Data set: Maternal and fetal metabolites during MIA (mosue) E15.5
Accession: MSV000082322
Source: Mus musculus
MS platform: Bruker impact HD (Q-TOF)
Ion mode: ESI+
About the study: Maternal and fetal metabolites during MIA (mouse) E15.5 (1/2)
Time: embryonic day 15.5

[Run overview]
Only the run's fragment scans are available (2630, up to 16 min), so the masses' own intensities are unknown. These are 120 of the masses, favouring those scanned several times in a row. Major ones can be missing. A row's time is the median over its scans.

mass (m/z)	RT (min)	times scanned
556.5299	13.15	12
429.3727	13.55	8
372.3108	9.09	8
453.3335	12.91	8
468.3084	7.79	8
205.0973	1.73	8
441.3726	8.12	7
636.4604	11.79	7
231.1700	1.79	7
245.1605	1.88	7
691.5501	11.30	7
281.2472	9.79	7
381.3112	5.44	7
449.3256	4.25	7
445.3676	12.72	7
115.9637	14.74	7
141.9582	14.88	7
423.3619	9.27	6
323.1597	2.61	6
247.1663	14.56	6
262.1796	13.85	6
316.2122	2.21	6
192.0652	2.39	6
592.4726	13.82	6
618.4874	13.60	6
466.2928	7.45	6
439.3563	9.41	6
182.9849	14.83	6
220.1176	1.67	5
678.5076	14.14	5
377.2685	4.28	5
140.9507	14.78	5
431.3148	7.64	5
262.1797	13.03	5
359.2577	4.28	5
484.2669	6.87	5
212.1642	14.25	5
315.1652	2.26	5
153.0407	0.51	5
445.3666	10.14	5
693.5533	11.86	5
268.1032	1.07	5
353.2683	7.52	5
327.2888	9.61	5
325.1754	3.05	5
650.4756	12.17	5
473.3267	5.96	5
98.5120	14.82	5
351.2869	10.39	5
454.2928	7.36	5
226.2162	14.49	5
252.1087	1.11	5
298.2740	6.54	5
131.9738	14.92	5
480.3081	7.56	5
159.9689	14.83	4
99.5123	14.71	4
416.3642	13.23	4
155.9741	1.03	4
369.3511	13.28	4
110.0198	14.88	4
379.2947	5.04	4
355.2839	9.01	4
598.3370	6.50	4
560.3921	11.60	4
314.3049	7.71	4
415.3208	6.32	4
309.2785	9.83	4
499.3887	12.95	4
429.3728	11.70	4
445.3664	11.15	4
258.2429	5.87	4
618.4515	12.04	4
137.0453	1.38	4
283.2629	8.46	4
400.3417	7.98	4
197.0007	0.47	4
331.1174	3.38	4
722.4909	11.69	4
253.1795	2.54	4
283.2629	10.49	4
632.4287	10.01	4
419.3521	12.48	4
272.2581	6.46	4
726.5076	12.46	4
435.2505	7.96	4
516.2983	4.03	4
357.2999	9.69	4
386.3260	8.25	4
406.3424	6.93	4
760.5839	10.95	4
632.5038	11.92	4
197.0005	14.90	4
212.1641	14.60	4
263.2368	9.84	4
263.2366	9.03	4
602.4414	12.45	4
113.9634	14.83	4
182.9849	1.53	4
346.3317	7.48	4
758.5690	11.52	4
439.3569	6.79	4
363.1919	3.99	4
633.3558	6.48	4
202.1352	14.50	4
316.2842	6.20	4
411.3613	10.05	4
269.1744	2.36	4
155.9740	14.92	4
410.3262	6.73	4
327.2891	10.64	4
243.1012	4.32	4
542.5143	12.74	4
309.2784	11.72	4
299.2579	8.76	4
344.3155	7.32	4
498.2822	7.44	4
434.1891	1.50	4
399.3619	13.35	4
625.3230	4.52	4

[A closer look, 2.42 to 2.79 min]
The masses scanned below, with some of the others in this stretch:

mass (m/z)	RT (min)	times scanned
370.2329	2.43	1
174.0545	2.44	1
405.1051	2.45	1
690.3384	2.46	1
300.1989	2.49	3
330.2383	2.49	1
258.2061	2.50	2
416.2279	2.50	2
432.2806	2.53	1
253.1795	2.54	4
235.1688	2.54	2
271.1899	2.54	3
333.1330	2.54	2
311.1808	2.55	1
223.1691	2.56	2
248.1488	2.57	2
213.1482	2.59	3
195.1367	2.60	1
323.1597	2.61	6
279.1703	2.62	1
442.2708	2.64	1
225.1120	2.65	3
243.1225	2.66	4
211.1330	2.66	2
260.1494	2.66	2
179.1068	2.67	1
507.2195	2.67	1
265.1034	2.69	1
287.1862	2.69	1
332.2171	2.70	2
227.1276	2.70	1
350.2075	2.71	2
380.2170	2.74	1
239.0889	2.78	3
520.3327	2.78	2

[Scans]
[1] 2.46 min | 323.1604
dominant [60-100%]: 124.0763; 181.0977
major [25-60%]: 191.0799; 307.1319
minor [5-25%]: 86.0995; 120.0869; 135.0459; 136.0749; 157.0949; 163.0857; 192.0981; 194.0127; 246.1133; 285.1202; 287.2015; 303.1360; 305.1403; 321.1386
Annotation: Tentative composition C16H23N2O5+. A better scan would help confirm this.

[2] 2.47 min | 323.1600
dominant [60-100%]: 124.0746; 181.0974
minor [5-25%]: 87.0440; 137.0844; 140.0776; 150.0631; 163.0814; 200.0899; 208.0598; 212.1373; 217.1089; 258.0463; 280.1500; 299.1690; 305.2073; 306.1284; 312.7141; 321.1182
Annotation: Ion C16H23N2O5+, likely [M+H]+ of C16H22N2O5; structure open. (p = 0.77).
Peak formulas, by exact mass: 87.0440 = C4H7O2+; 124.0746 = C7H10NO+; 181.0974 = C9H13N2O2+; 208.0598 = C10H10NO4+

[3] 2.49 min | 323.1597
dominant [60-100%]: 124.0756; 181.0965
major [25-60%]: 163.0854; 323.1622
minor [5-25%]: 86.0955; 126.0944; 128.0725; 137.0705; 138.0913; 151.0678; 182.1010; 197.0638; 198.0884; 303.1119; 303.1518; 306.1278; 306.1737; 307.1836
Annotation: Ion C16H23N2O5+, likely [M+H]+ of C16H22N2O5; structure open. (p = 0.80).
Peak formulas, by exact mass: 86.0955 = C5H12N+; 124.0756 = C7H10NO+; 137.0705 = C7H9N2O+; 138.0913 = C8H12NO+; 163.0854 = C9H11N2O+; 181.0965 = C9H13N2O2+; 323.1622 = precursor

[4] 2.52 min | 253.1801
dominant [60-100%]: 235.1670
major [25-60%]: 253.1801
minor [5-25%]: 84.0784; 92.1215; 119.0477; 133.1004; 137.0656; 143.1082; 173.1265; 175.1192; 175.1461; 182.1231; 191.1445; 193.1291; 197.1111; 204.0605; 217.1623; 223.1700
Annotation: Ion formula C15H25O3+; adduct and structure open. A better scan would help confirm this.

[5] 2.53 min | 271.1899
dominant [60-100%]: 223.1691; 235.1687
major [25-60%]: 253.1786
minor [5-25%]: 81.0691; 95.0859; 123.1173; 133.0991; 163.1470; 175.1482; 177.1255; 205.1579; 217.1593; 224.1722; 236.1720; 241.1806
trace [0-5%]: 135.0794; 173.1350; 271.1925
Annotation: Ion C15H27O4+, likely [M+H]+ of C15H26O4; structure open. (p = 0.80).
Peak formulas, by exact mass: 81.0691 = C6H9+; 95.0859 = C7H11+; 123.1173 = C9H15+; 135.0794 = C9H11O+; 163.1470 = C12H19+; 175.1482 = C13H19+; 205.1579 = C14H21O+; 217.1593 = C15H21O+ loss of 3 H2O; 223.1691 = C14H23O2+ loss of CH4O2; 235.1687 = C15H23O2+ loss of 2 H2O; 253.1786 = C15H25O3+ loss of H2O; 271.1925 = precursor

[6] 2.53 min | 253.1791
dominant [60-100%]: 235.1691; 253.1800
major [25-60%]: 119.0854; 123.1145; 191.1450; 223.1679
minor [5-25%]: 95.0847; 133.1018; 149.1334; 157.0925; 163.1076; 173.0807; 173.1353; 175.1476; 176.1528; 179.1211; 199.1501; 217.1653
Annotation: Appears at about the same time as scan 5, and the two masses fit one molecule, C15H26O4, as [M+H]+ there and [M+H-H2O]+ here. The ion is then C15H25O3+.

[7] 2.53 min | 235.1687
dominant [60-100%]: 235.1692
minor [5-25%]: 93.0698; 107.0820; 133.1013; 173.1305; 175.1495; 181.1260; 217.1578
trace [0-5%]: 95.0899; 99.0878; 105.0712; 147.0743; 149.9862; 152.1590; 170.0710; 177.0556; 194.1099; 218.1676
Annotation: Ion formula C15H23O2+; adduct and structure open.

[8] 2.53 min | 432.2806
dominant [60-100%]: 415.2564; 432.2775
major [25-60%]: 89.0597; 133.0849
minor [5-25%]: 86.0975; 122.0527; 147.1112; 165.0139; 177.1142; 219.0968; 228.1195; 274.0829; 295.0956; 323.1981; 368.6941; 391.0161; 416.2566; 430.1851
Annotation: Tentative composition C18H42NO10+. This spectrum alone may not be enough to confirm it.

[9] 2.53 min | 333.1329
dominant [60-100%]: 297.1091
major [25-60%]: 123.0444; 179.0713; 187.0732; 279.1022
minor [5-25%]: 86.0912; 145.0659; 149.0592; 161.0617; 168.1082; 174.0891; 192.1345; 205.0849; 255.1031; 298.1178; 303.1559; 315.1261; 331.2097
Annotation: Ion C18H21O6+, likely [M+H]+ of C18H20O6; structure open.

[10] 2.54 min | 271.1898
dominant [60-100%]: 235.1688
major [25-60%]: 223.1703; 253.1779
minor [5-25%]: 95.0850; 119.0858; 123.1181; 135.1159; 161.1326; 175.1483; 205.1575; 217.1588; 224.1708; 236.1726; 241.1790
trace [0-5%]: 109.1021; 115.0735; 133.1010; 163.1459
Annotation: Ion C15H27O4+, likely [M+H]+ of C15H26O4; structure open.

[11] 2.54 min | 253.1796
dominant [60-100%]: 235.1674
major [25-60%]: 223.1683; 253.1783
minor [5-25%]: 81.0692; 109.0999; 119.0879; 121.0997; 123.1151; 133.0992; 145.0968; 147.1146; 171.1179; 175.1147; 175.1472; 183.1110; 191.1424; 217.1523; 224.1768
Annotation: Elutes with scan 5, and together they fit one molecule, C15H26O4, as [M+H]+ there and [M+H-H2O]+ here. That would make the ion C15H25O3+.

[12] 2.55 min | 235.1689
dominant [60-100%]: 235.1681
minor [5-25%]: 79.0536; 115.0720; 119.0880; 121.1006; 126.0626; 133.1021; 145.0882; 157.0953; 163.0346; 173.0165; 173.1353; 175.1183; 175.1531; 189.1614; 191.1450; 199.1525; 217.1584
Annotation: Ion formula C15H23O2+; adduct and structure open.

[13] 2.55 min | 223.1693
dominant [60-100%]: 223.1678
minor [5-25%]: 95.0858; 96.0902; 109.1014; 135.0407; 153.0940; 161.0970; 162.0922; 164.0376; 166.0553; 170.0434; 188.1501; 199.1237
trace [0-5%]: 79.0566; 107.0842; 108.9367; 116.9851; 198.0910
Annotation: Fragments with one fitting formula: 109.1014 C8H13+, 95.0858 C7H11+. No confident formula. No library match.

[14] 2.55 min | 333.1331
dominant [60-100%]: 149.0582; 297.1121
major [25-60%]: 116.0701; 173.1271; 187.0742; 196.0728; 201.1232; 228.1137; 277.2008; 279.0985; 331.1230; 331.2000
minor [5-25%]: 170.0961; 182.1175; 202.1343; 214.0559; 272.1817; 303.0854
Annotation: Mass differences fit 2 H2O to 297.1121, C6H10O4 to 187.0742. Fragments with one fitting formula: 170.0961 C12H12N+, 116.0701 C5H10NO2+. No confident formula. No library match.

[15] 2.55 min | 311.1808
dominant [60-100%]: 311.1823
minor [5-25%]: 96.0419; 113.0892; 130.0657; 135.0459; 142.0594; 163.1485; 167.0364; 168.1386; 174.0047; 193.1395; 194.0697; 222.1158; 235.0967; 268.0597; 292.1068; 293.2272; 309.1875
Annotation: Fragments with one fitting formula: 168.1386 C10H18NO+, 163.1485 C12H19+. No confident formula. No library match.

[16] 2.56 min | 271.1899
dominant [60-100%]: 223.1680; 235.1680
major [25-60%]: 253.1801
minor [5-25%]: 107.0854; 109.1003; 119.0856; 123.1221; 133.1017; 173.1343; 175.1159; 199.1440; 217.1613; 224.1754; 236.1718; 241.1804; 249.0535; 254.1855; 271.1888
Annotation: Ion C15H27O4+, likely [M+H]+ of C15H26O4; structure open. (p = 0.79).
Peak formulas, by exact mass: 107.0854 = C8H11+; 109.1003 = C8H13+; 119.0856 = C9H11+; 133.1017 = C10H13+; 223.1680 = C14H23O2+ loss of CH4O2; 235.1680 = C15H23O2+ loss of 2 H2O; 241.1804 = C14H25O3+ loss of CH2O; 253.1801 = C15H25O3+ loss of H2O; 271.1888 = precursor

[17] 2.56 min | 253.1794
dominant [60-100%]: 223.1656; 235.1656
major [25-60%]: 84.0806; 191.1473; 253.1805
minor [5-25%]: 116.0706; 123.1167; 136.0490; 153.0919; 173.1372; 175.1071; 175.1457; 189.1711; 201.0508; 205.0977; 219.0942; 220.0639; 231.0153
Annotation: Appears at about the same time as scan 5, and together they fit one molecule, C15H26O4, as [M+H]+ there and [M+H-H2O]+ here. From this scan alone: Fragments with one fitting formula: 123.1167 C9H15+. No confident formula. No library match.

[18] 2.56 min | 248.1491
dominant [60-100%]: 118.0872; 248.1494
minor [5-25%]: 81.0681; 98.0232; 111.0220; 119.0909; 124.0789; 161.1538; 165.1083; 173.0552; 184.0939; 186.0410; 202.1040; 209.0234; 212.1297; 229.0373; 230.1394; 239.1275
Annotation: Ion C11H22NO5+, likely [M+H]+ of C11H21NO5; structure open.

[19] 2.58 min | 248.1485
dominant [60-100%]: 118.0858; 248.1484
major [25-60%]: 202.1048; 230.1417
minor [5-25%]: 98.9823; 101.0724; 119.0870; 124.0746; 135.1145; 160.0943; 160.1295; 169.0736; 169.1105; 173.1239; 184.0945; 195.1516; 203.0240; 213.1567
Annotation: Tentative composition C11H22NO5+.

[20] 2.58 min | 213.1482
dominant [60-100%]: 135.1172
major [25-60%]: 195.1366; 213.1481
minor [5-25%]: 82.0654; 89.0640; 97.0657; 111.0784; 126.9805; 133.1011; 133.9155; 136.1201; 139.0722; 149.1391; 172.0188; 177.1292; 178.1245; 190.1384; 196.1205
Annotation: Ion formula C12H21O3+; adduct and structure open. A better scan would help confirm this.

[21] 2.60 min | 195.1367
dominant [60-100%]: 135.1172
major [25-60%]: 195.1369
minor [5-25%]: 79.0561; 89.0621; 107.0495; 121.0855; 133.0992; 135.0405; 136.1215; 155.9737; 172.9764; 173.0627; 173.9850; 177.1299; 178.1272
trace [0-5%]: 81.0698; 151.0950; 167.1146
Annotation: Fragments with one fitting formula: 135.1172 C10H15+, 107.0495 C7H7O+. No confident formula. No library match.

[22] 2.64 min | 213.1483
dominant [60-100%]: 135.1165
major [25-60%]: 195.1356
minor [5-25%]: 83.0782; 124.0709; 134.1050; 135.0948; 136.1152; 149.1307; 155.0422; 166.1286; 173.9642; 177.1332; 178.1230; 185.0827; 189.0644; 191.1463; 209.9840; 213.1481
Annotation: Ion formula C12H21O3+; adduct and structure open.

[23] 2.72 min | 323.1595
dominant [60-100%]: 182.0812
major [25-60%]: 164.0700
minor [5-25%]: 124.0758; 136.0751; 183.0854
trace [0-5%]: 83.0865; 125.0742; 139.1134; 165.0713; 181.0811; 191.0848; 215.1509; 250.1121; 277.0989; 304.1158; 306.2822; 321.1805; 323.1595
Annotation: Tentative composition C16H23N2O5+. (p = 0.51).
Peak formulas, by exact mass: 124.0758 = C7H10NO+; 136.0751 = C8H10NO+; 164.0700 = C9H10NO2+; 182.0812 = C9H12NO3+; 323.1595 = precursor

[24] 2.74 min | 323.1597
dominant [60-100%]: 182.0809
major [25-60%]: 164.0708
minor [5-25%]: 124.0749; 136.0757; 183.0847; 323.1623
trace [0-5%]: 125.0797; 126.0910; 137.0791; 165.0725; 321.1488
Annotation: Tentative composition C16H23N2O5+. (p = 0.51).
Peak formulas, by exact mass: 124.0749 = C7H10NO+; 136.0757 = C8H10NO+; 164.0708 = C9H10NO2+; 182.0809 = C9H12NO3+; 323.1623 = precursor

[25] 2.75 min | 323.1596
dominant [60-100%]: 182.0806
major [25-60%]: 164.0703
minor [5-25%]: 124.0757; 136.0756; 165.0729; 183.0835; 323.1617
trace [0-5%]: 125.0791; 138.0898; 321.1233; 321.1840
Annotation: Tentative composition C16H23N2O5+. (p = 0.51).
Peak formulas, by exact mass: 124.0757 = C7H10NO+; 136.0756 = C8H10NO+; 164.0703 = C9H10NO2+; 182.0806 = C9H12NO3+; 323.1617 = precursor

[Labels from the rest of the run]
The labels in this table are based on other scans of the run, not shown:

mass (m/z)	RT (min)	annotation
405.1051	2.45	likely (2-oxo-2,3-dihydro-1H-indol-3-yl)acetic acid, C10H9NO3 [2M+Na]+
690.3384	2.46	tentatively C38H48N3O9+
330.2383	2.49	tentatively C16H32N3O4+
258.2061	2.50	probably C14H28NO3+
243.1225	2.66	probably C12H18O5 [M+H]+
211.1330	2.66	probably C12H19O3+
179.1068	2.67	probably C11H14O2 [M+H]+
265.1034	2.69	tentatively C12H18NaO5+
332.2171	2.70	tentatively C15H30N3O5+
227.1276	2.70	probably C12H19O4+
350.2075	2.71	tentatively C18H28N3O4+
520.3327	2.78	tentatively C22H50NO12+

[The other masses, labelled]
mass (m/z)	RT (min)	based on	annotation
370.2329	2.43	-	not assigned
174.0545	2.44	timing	probably [M+H-H2O]+ of the molecule that gives 405.1051 (likely (2-oxo-2,3-dihydro-1H-indol-3-yl)acetic acid)
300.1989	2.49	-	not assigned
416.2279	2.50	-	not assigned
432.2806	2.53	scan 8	tentatively C18H42NO10+
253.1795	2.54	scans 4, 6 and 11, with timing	probably [M+H-H2O]+ of the molecule that gives 271.1899 (C15H26O4)
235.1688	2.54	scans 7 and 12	probably C15H23O2+
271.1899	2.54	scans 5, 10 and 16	probably C15H26O4 [M+H]+
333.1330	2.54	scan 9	probably C18H20O6 [M+H]+
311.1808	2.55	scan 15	not assigned
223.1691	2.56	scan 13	not assigned
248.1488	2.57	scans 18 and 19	probably C11H21NO5 [M+H]+
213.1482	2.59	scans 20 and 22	probably C12H21O3+
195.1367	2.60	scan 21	not assigned
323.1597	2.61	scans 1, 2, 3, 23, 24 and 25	probably C16H22N2O5 [M+H]+
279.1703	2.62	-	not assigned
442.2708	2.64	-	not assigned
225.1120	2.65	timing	probably [M+H-H2O]+ of the molecule that gives 243.1225 (C12H18O5)
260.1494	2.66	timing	probably [M+NH4]+ of the molecule that gives 243.1225 (C12H18O5)
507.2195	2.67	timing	probably [2M+Na]+ of the molecule that gives 243.1225 (C12H18O5)
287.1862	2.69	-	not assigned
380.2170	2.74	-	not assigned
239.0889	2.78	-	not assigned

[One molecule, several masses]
- At 2.45 min, 2 masses probably come from one molecule, likely (2-oxo-2,3-dihydro-1H-indol-3-yl)acetic acid (C10H9NO3): 405.1051 [2M+Na]+ and 174.0545 [M+H-H2O]+.
- At 2.54 min, 2 masses probably come from one molecule, C15H26O4: 271.1899 [M+H]+ and 253.1795 [M+H-H2O]+.
- At 2.66 min, 4 masses probably come from one molecule, C12H18O5: 243.1225 [M+H]+, 260.1494 [M+NH4]+, 225.1120 [M+H-H2O]+ and 507.2195 [2M+Na]+.